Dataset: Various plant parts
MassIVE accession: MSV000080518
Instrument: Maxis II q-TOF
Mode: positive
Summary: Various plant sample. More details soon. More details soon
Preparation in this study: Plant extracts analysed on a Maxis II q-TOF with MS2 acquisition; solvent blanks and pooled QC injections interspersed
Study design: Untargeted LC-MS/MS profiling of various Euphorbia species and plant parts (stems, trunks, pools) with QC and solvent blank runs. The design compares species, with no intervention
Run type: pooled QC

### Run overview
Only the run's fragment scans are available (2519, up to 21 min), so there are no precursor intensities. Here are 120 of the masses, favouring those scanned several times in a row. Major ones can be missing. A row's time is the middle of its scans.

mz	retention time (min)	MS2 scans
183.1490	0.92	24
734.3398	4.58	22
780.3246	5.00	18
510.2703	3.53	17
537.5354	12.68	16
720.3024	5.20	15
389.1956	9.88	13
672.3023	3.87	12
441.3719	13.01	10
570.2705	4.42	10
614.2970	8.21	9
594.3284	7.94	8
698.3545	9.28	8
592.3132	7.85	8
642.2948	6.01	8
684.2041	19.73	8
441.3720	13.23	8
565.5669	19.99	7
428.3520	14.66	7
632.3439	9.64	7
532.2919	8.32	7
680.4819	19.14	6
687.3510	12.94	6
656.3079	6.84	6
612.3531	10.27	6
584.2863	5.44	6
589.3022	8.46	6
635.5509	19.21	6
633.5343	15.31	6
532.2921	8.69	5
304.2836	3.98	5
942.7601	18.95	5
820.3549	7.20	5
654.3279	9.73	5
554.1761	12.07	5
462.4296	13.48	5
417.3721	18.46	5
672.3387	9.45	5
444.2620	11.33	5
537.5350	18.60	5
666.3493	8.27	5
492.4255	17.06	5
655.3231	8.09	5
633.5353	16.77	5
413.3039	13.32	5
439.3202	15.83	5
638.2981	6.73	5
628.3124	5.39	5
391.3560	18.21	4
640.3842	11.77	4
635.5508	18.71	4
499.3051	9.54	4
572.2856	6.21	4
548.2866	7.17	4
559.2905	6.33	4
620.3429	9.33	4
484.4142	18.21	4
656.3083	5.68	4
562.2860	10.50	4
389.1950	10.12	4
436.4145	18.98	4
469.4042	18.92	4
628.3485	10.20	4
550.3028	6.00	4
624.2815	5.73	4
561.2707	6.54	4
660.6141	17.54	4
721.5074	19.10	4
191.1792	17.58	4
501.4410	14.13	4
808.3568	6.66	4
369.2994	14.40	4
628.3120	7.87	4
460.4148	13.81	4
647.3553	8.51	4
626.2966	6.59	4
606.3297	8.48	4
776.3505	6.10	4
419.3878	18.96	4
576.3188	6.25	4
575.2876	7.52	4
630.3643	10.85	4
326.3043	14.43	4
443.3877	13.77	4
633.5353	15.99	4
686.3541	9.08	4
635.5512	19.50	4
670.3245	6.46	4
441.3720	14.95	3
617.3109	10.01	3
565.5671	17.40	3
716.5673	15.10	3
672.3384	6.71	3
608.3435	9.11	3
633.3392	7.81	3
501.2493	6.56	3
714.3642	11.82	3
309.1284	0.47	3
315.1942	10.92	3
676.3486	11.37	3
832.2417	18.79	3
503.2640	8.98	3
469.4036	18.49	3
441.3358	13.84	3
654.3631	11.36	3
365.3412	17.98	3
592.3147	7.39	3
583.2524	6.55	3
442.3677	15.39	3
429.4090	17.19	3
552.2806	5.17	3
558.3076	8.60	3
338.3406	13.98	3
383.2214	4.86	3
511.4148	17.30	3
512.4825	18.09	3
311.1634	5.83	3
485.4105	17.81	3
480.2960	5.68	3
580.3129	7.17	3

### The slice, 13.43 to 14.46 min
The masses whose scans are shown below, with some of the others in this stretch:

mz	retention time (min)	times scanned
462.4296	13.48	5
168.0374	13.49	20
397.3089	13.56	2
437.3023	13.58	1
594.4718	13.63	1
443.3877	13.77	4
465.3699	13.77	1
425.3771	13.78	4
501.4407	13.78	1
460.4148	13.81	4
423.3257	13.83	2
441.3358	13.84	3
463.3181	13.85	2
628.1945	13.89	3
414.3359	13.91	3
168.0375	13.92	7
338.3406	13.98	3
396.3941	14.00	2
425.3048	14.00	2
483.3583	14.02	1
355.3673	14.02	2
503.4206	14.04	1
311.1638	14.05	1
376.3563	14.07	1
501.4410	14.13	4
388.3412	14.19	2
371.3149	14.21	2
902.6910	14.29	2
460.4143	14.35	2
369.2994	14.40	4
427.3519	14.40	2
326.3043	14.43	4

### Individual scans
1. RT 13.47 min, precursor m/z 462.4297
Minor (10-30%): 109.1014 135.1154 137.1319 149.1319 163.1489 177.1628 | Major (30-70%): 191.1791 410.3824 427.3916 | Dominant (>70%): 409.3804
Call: Likely formula C30H52O2 ([M+NH4]+, ion C30H56NO2+). Confidence 0.95.
Peak formulas, by exact mass: 427.3916 C30H51O+ | 409.3804 C30H49+ | 191.1791 C14H23+ | 177.1628 C13H21+ | 163.1489 C12H19+ | 149.1319 C11H17+ | 137.1319 C10H17+ | 135.1154 C10H15+ | 109.1014 C8H13+

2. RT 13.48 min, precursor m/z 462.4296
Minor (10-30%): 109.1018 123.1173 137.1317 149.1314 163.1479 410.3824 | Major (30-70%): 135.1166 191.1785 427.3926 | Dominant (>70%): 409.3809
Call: Likely formula C30H52O2 ([M+NH4]+, ion C30H56NO2+). Confidence 0.95.
Peak formulas, by exact mass: 427.3926 C30H51O+ | 409.3809 C30H49+ | 191.1785 C14H23+ | 163.1479 C12H19+ | 149.1314 C11H17+ | 137.1317 C10H17+ | 135.1166 C10H15+ | 123.1173 C9H15+ | 109.1018 C8H13+

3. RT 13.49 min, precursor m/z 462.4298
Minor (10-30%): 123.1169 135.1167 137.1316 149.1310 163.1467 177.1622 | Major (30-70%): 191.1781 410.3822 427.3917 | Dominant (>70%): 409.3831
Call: Composition C30H56NO2+; not identified further. Confidence 0.95.
Peak formulas, by exact mass: 427.3917 C30H51O+ | 410.3822 C29H48N+ | 409.3831 C30H49+ | 191.1781 C14H23+ | 177.1622 C13H21+ | 163.1467 C12H19+ | 149.1310 C11H17+ | 137.1316 C10H17+ | 135.1167 C10H15+ | 123.1169 C9H15+

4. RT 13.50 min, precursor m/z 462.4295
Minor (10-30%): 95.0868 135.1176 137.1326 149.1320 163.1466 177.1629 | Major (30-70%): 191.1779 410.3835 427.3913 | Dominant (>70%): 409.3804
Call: Likely formula C30H52O2 ([M+NH4]+, ion C30H56NO2+). Confidence 0.95.
Peak formulas, by exact mass: 427.3913 C30H51O+ | 409.3804 C30H49+ | 191.1779 C14H23+ | 177.1629 C13H21+ | 163.1466 C12H19+ | 149.1320 C11H17+ | 137.1326 C10H17+ | 135.1176 C10H15+ | 95.0868 C7H11+

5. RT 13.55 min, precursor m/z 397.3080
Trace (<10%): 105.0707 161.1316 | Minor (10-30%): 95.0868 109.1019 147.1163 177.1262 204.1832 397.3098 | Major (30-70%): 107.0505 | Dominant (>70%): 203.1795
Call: Tentative formulas, best first: C27H41O2+, score 0.59; C22H41N2O4+, score 0.12; C25H42NaO2+, score 0.10. Under C27H41O2+: assigned product ions: 203.1795 C15H23+, 177.1262 C12H17O+, 161.1316 C12H17+, 147.1163 C11H15+, 109.1019 C8H13+, 107.0505 C7H7O+, 105.0707 C8H9+, 95.0868 C7H11+. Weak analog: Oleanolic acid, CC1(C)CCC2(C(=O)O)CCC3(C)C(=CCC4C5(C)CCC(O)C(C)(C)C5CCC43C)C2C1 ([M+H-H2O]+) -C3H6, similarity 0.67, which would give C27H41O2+.

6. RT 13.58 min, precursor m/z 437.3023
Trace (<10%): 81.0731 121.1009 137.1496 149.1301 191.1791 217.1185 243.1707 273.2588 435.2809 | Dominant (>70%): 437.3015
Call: Tentative composition C27H42NaO3+. This scan alone may not settle the call.

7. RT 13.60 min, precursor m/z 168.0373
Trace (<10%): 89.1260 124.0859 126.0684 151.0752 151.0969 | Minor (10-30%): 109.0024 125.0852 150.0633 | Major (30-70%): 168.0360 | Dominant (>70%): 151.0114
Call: Mass differences fit NH3 to 151.0114.

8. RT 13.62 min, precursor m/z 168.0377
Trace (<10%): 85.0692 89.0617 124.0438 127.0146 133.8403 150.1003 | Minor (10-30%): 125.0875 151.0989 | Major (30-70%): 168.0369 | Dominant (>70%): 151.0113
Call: Mass differences fit NH3 to 151.0113. Tentative formulas, best first: C4H7N3NaO3+, score 0.12.

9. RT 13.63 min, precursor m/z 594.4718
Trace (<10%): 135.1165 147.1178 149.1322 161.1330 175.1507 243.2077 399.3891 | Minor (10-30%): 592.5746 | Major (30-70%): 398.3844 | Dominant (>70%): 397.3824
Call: Tentatively Daucosterol, CCC(CCC(C)C1CCC2C3CC=C4CC(OC5OC(CO)C(O)C(O)C5O)CCC4(C)C3CCC12C)C(C)C or a related isomer (C35H60O6, [M+NH4]+). Confidence 0.52. Likely class: Steroids and steroid derivatives. This scan alone may not settle the call.
Peak formulas, by exact mass: 397.3824 C29H49+ | 243.2077 C18H27+ | 161.1330 C12H17+ | 149.1322 C11H17+ | 147.1178 C11H15+ | 135.1165 C10H15+

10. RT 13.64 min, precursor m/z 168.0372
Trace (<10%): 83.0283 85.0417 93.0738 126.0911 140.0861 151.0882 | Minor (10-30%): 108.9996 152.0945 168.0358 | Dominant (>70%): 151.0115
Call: Mass differences fit NH3 to 151.0115.

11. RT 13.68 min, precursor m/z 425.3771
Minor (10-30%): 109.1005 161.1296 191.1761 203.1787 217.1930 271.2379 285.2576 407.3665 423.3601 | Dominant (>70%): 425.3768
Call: Composition C30H49O+; not identified further. Confidence 1.00.
Peak formulas, by exact mass: 425.3768 precursor | 407.3665 C30H47+ | 285.2576 C21H33+ | 217.1930 C16H25+ | 203.1787 C15H23+ | 109.1005 C8H13+
Chance of each structure: Protopanaxadiol, CC(C)=CCCC(C)(O)C1CCC2(C)C1C(O)CC1C3(C)CCC(O)C(C)(C)C3CCC12C as [M+H-2H2O]+, p=0.16 | CC1(C)CCC2(C)CCC3(C)C(=CC=C4C5(C)CCC(O)C(C)(C)C5CCC43C)C2C1 as [M+H]+, p=0.05 | Dammara-20(21),24-diene-3-one, C=C(CCC=C(C)C)C1CCC2(C)C1CCC1C3(C)CCC(=O)C(C)(C)C3CCC12C as [M+H]+, p=0.04 | C=C(C)C1CCC2(C)C1CCC1(C)C2CCC2C3(C)CCC(=O)C(C)(C)C3CCC21C as [M+H]+, p=0.03 | none of these, p=0.72

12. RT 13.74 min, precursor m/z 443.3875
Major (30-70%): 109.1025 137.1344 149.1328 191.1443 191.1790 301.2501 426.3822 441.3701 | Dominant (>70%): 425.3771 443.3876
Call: Likely formula C30H50O2 ([M+H]+, ion C30H51O2+). This scan alone may not settle the call. Confidence 0.87.
Peak formulas, by exact mass: 443.3876 precursor | 425.3771 C30H49O+ | 301.2501 C21H33O+ | 191.1790 C14H23+ | 191.1443 C13H19O+ | 149.1328 C11H17+ | 109.1025 C8H13+

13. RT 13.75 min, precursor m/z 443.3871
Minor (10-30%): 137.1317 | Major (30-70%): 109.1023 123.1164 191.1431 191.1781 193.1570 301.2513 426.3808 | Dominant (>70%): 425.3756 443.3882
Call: Composition C30H51O2+; not identified further. This scan alone may not settle the call. Confidence 0.98.
Peak formulas, by exact mass: 443.3882 precursor | 425.3756 C30H49O+ | 301.2513 C21H33O+ | 193.1570 C13H21O+ | 191.1781 C14H23+ | 191.1431 C13H19O+ | 137.1317 C10H17+ | 123.1164 C9H15+ | 109.1023 C8H13+

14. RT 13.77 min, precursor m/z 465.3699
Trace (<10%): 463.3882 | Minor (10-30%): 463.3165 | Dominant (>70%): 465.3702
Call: Appears at about the same time as scan 12, and the two masses fit one molecule, C30H50O2, as [M+H]+ there and [M+Na]+ here. So this ion is probably C30H50NaO2+.

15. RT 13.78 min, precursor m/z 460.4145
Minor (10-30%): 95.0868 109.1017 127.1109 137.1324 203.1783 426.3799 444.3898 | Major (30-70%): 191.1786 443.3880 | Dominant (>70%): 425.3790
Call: Elutes with scan 12, and the two masses fit one molecule, C30H50O2, as [M+H]+ there and [M+NH4]+ here. The ion is then C30H54NO2+.
Peak formulas, by exact mass: 443.3880 C30H51O2+ | 425.3790 C30H49O+ | 203.1783 C15H23+ | 191.1786 C14H23+ | 137.1324 C10H17+ | 127.1109 C8H15O+ | 109.1017 C8H13+ | 95.0868 C7H11+

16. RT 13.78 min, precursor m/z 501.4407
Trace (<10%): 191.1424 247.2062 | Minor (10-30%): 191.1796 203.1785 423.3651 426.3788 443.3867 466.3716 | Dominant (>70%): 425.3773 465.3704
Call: Tentative composition C32H57N2O2+. This ion alone may not settle the call. Confidence 0.73.
Peak formulas, by exact mass: 443.3867 C30H51O2+ | 425.3773 C30H49O+ | 423.3651 C30H47O+ | 247.2062 C17H27O+ | 203.1785 C15H23+ | 191.1796 C14H23+ | 191.1424 C13H19O+

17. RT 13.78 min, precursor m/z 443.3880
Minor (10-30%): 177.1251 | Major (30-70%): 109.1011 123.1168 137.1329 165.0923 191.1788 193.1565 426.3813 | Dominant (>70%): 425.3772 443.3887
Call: Composition C30H51O2+; not identified further. This scan alone may not settle the call. Confidence 0.98.
Peak formulas, by exact mass: 443.3887 precursor | 425.3772 C30H49O+ | 193.1565 C13H21O+ | 191.1788 C14H23+ | 177.1251 C12H17O+ | 165.0923 C10H13O2+ | 137.1329 C10H17+ | 123.1168 C9H15+ | 109.1011 C8H13+

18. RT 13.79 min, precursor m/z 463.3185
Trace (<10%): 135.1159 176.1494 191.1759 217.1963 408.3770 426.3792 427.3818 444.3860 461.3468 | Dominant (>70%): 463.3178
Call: Composition C29H44NaO3+; not identified further. This ion alone may not settle the call.

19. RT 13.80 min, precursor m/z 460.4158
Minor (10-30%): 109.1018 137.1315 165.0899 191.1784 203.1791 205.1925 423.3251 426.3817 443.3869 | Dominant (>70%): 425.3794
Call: Appears at about the same time as scan 12, and together they fit one molecule, C30H50O2, as [M+H]+ there and [M+NH4]+ here. That would make the ion C30H54NO2+.
Peak formulas, by exact mass: 443.3869 C30H51O2+ | 425.3794 C30H49O+ | 205.1925 C15H25+ | 203.1791 C15H23+ | 191.1784 C14H23+ | 165.0899 C10H13O2+ | 137.1315 C10H17+ | 109.1018 C8H13+

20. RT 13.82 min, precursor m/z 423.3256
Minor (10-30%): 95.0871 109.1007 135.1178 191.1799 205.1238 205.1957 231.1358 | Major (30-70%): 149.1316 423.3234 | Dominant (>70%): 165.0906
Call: Tentative composition C29H43O2+. Confidence 0.90. Likely class: Prenol lipids.
Peak formulas, by exact mass: 423.3234 precursor | 231.1358 C15H19O2+ | 205.1957 C15H25+ | 205.1238 C13H17O2+ | 191.1799 C14H23+ | 165.0906 C10H13O2+ | 149.1316 C11H17+ | 135.1178 C10H15+ | 109.1007 C8H13+ | 95.0871 C7H11+
Chance of each structure: Vatiquinone, CC(C)=CCCC(C)=CCCC(C)=CCCC(C)(O)CCC1=C(C)C(=O)C(C)=C(C)C1=O as [M+H-H2O]+, p=0.25 | CC(C)=CCCC(C)=CC=CC(C)=CCCC1(C)CCc2c(C)c(O)c(C)c(C)c2O1 as [M+H]+, p=0.17 | none of these, p=0.58

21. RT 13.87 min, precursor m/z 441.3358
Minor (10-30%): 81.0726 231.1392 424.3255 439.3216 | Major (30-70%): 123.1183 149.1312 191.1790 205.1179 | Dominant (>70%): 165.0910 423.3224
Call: Likely formula C29H44O3 ([M+H]+, ion C29H45O3+). Confidence 0.76. Likely class: Prenol lipids.
Peak formulas, by exact mass: 423.3224 C29H43O2+ | 231.1392 C15H19O2+ | 191.1790 C14H23+ | 165.0910 C10H13O2+ | 149.1312 C11H17+ | 123.1183 C9H15+
Chance of each structure for C29H44O3 [M+H]+: Vatiquinone, CC(C)=CCCC(C)=CCCC(C)=CCCC(C)(O)CCC1=C(C)C(=O)C(C)=C(C)C1=O, p=0.18 | 13'-hydroxy-alpha-tocotrienol, CC(=CCCC(C)=CCCC(C)=CCCC1(C)CCc2c(C)c(O)c(C)c(C)c2O1)CO, p=0.06 | none of these, p=0.76

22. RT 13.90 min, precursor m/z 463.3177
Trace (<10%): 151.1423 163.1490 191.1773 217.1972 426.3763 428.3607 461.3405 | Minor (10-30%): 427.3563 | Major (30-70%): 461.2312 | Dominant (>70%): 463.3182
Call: Appears at about the same time as scan 21, and together they fit one molecule, C29H44O3, as [M+H]+ there and [M+Na]+ here. The ion is then C29H44NaO3+.

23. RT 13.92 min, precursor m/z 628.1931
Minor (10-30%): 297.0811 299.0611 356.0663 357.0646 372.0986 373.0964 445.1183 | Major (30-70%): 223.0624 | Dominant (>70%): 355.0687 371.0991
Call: Likely siloxane background ion. Confidence 0.95.

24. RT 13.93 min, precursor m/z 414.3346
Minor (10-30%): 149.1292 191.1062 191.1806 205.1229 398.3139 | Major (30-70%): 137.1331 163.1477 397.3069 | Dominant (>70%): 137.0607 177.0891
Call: Tentatively delta-Tocotrienol, CC(C)=CCCC(C)=CCCC(C)=CCCC1(C)CCc2cc(O)cc(C)c2O1 or a related isomer (C27H40O2, [M+NH4]+). Confidence 0.69. Likely class: Prenol lipids.
Peak formulas, by exact mass: 397.3069 C27H41O2+ | 205.1229 C13H17O2+ | 191.1806 C14H23+ | 191.1062 C12H15O2+ | 177.0891 C11H13O2+ | 163.1477 C12H19+ | 137.1331 C10H17+ | 137.0607 C8H9O2+
Chance of each structure for C27H40O2 [M+NH4]+: delta-Tocotrienol, CC(C)=CCCC(C)=CCCC(C)=CCCC1(C)CCc2cc(O)cc(C)c2O1, p=0.13 | CC(C)=CCCC(C)=CCCC(C)=CCCC1(C)CCc2cc(O)c(C)cc2O1, p=0.05 | CC(C)=CCCC(C)=CCCC(C)=CCCC1(C)CCc2c(ccc(O)c2C)O1, p=0.04 | CC(C)=CCCC(C)=CCCC(C)=CCCC1(C)CCc2c(C)ccc(O)c2O1, p=0.03 | none of these, p=0.75

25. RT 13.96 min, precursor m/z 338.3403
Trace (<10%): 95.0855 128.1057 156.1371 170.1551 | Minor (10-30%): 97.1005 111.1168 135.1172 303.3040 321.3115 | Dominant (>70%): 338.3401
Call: Composition C22H44NO+; not identified further. Confidence 1.00. Likely class: Fatty Acyls.
Peak formulas, by exact mass: 338.3401 precursor | 321.3115 C22H41O+ | 303.3040 C22H39+ | 170.1551 C10H20NO+ | 156.1371 C9H18NO+ | 135.1172 C10H15+ | 128.1057 C7H14NO+ | 111.1168 C8H15+ | 97.1005 C7H13+ | 95.0855 C7H11+

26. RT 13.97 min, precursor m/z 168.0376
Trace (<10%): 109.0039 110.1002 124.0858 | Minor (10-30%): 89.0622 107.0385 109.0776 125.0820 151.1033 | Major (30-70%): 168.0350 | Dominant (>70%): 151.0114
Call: Mass differences fit NH3 to 151.0114.

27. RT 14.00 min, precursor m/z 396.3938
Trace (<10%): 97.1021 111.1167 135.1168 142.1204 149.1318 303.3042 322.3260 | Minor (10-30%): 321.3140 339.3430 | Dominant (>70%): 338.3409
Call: Tentative composition C24H50N3O+. This ion alone may not settle the call. Confidence 0.77.
Peak formulas, by exact mass: 338.3409 C22H44NO+ | 321.3140 C22H41O+ | 303.3042 C22H39+

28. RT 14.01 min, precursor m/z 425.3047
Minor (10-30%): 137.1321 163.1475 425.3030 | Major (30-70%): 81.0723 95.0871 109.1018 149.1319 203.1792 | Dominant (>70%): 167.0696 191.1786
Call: Composition C28H41O3+; not identified further. Confidence 1.00. Likely class: Prenol lipids.
Peak formulas, by exact mass: 425.3030 precursor | 203.1792 C15H23+ | 191.1786 C14H23+ | 167.0696 C9H11O3+ | 163.1475 C12H19+ | 149.1319 C11H17+ | 137.1321 C10H17+ | 109.1018 C8H13+ | 95.0871 C7H11+
Chance of each structure for C28H40O3 [M+H]+: COC1=CC(=O)C(C)=C(CC=C(C)CCC=C(C)CCC=C(C)CCC=C(C)C)C1=O, p=0.26 | none of these, p=0.74

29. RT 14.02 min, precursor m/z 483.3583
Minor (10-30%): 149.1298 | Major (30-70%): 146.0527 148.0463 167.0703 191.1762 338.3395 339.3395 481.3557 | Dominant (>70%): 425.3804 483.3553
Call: Unassigned.

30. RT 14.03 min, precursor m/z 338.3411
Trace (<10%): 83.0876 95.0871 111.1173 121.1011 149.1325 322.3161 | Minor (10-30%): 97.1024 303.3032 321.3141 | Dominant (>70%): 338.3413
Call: Composition C22H44NO+; not identified further. Confidence 1.00. Likely class: Fatty Acyls.
Peak formulas, by exact mass: 338.3413 precursor | 321.3141 C22H41O+ | 303.3032 C22H39+ | 149.1325 C11H17+ | 121.1011 C9H13+ | 111.1173 C8H15+ | 97.1024 C7H13+ | 95.0871 C7H11+

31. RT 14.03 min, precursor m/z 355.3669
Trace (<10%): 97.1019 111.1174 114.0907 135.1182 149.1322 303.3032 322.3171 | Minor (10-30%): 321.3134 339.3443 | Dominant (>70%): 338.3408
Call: Tentative composition C22H47N2O+. This ion alone may not settle the call. Confidence 0.76.
Peak formulas, by exact mass: 338.3408 C22H44NO+ | 149.1322 C11H17+ | 135.1182 C10H15+ | 97.1019 C7H13+

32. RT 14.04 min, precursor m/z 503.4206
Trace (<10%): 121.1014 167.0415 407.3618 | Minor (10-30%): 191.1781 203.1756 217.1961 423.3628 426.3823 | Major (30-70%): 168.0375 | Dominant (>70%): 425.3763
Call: Mass differences fit C6H6 to 425.3763. Small ions: 121.1014 C9H13+.

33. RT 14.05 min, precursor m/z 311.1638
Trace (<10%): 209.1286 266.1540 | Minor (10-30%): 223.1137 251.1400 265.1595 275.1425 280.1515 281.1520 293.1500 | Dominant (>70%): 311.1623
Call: Composition C20H23O3+; not identified further.

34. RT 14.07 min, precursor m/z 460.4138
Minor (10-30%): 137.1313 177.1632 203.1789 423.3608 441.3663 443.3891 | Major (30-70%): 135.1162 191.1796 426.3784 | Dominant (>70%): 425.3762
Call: This mass peaks at the same time as that of scan 12, and the two masses fit one molecule, C30H50O2, as [M+H]+ there and [M+NH4]+ here. So this ion is probably C30H54NO2+.
Peak formulas, by exact mass: 443.3891 C30H51O2+ | 425.3762 C30H49O+ | 203.1789 C15H23+ | 191.1796 C14H23+ | 177.1632 C13H21+ | 137.1313 C10H17+ | 135.1162 C10H15+

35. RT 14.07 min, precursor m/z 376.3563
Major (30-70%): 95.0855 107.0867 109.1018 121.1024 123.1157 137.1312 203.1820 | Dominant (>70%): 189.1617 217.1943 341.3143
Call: Likely formula C25H42O ([M+NH4]+, ion C25H46NO+). Confidence 0.85.
Peak formulas, by exact mass: 217.1943 C16H25+ | 189.1617 C14H21+ | 137.1312 C10H17+ | 123.1157 C9H15+ | 121.1024 C9H13+ | 109.1018 C8H13+ | 107.0867 C8H11+ | 95.0855 C7H11+

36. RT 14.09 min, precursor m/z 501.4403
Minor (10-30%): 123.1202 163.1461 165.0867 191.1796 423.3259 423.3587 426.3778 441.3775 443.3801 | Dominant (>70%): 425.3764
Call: Tentative composition C32H57N2O2+. This ion alone may not settle the call. Confidence 0.53.
Peak formulas, by exact mass: 425.3764 C30H49O+ | 423.3587 C30H47O+ | 191.1796 C14H23+ | 163.1461 C12H19+

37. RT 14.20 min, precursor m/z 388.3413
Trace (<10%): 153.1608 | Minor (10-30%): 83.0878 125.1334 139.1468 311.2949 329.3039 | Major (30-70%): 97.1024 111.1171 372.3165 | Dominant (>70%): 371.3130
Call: Likely formula C22H42O4 ([M+NH4]+, ion C22H46NO4+). Confidence 0.99.
Peak formulas, by exact mass: 371.3130 C22H43O4+ | 329.3039 C20H41O3+ | 311.2949 C20H39O2+ | 139.1468 C10H19+ | 125.1334 C9H17+ | 111.1171 C8H15+ | 97.1024 C7H13+

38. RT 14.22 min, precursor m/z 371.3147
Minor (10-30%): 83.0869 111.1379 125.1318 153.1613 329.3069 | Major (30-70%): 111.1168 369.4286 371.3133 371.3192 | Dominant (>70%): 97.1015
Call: Comes out with scan 37, and the two masses fit one molecule, C22H42O4, as [M+NH4]+ there and [M+H]+ here. So this ion is probably C22H43O4+.
Peak formulas, by exact mass: 371.3192 precursor | 371.3133 precursor | 329.3069 C20H41O3+ | 125.1318 C9H17+ | 111.1168 C8H15+ | 97.1015 C7H13+ | 83.0869 C6H11+

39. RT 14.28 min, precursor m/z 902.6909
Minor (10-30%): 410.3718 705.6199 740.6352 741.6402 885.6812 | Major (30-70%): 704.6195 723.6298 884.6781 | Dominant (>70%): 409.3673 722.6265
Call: Tentatively the lipid HexCer 44:2;O6 (C50H95NO12, [M+H]+). Confidence 0.58.
Peak formulas, by exact mass: 884.6781 C50H94NO11+ | 740.6352 C44H86NO7+ | 722.6265 C44H84NO6+ | 704.6195 C44H82NO5+ | 409.3673 C26H49O3+

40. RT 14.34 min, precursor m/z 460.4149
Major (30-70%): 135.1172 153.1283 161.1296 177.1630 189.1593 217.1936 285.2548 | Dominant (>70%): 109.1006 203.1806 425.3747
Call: Likely formula C30H50O2 ([M+NH4]+, ion C30H54NO2+). Confidence 0.96. Likely class: Prenol lipids.
Peak formulas, by exact mass: 425.3747 C30H49O+ | 285.2548 C21H33+ | 217.1936 C16H25+ | 203.1806 C15H23+ | 177.1630 C13H21+ | 153.1283 C10H17O+ | 135.1172 C10H15+ | 109.1006 C8H13+

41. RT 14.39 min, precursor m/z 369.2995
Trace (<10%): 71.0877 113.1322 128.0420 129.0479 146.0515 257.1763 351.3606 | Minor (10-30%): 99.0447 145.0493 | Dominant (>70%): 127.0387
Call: Likely formula C22H40O4 ([M+H]+, ion C22H41O4+). Confidence 0.97. Likely class: Fatty Acyls.
Peak formulas, by exact mass: 257.1763 C14H25O4+ | 145.0493 C6H9O4+ | 127.0387 C6H7O3+ | 99.0447 C5H7O2+

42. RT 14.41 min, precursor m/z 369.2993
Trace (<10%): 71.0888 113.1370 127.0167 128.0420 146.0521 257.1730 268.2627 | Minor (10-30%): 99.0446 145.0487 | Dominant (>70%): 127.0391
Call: Likely formula C22H40O4 ([M+H]+, ion C22H41O4+). Confidence 0.97. Likely class: Fatty Acyls.
Peak formulas, by exact mass: 145.0487 C6H9O4+ | 127.0391 C6H7O3+ | 99.0446 C5H7O2+

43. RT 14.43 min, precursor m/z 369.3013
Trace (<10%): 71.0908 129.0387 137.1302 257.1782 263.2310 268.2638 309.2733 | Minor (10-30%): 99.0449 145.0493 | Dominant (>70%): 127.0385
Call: Likely formula C22H40O4 ([M+H]+, ion C22H41O4+). Confidence 0.94. Likely class: Fatty Acyls.
Peak formulas, by exact mass: 145.0493 C6H9O4+ | 127.0385 C6H7O3+ | 99.0449 C5H7O2+

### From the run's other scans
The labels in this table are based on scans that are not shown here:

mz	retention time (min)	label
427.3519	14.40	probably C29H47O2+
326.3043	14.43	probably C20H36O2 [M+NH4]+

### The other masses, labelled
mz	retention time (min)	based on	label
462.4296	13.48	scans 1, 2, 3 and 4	probably C30H52O2 [M+NH4]+
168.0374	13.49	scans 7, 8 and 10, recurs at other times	not assigned (perhaps background, or a peak's tail)
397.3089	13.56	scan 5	not assigned
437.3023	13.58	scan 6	tentatively C27H42NaO3+
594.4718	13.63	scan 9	tentatively Daucosterol or an isomer, C35H60O6 [M+NH4]+
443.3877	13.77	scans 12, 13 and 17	probably C30H50O2 [M+H]+
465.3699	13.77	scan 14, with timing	probably [M+Na]+ of the molecule that gives 443.3877 (C30H50O2)
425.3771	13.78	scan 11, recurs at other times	C30H49O+ (perhaps background, or a peak's tail)
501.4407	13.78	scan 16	tentatively C32H57N2O2+
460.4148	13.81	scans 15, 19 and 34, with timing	probably [M+NH4]+ of the molecule that gives 443.3877 (C30H50O2)
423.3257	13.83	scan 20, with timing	probably [M+H-H2O]+ of the molecule that gives 441.3358 (C29H44O3)
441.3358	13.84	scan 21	probably C29H44O3 [M+H]+
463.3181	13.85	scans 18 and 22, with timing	probably [M+Na]+ of the molecule that gives 441.3358 (C29H44O3)
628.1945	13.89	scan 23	probably a siloxane background ion
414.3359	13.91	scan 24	tentatively delta-Tocotrienol or an isomer, C27H40O2 [M+NH4]+
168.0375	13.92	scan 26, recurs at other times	not assigned (perhaps background, or a peak's tail)
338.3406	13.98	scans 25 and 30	C22H44NO+
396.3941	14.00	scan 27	tentatively C24H50N3O+
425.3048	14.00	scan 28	C28H41O3+
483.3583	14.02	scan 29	not assigned
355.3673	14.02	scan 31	tentatively C22H47N2O+
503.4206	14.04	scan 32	not assigned
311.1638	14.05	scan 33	probably C20H23O3+
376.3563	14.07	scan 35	probably C25H42O [M+NH4]+
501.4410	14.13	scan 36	tentatively C32H57N2O2+
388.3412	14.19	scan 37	probably C22H42O4 [M+NH4]+
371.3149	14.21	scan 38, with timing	probably [M+H]+ of the molecule that gives 388.3412 (C22H42O4)
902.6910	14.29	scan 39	tentatively HexCer 44:2;O6, C50H95NO12 [M+H]+
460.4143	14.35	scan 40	probably C30H50O2 [M+NH4]+
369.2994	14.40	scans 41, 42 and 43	probably C22H40O4 [M+H]+

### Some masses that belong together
- At 13.77 min, 3 masses probably come from one molecule, C30H50O2: 443.3877 [M+H]+, 465.3699 [M+Na]+ and 460.4148 [M+NH4]+.
- At 13.84 min, 3 masses probably come from one molecule, C29H44O3: 441.3358 [M+H]+, 463.3181 [M+Na]+ and 423.3257 [M+H-H2O]+.
- At 14.19 min, 2 masses probably come from one molecule, C22H42O4: 388.3412 [M+NH4]+ and 371.3149 [M+H]+.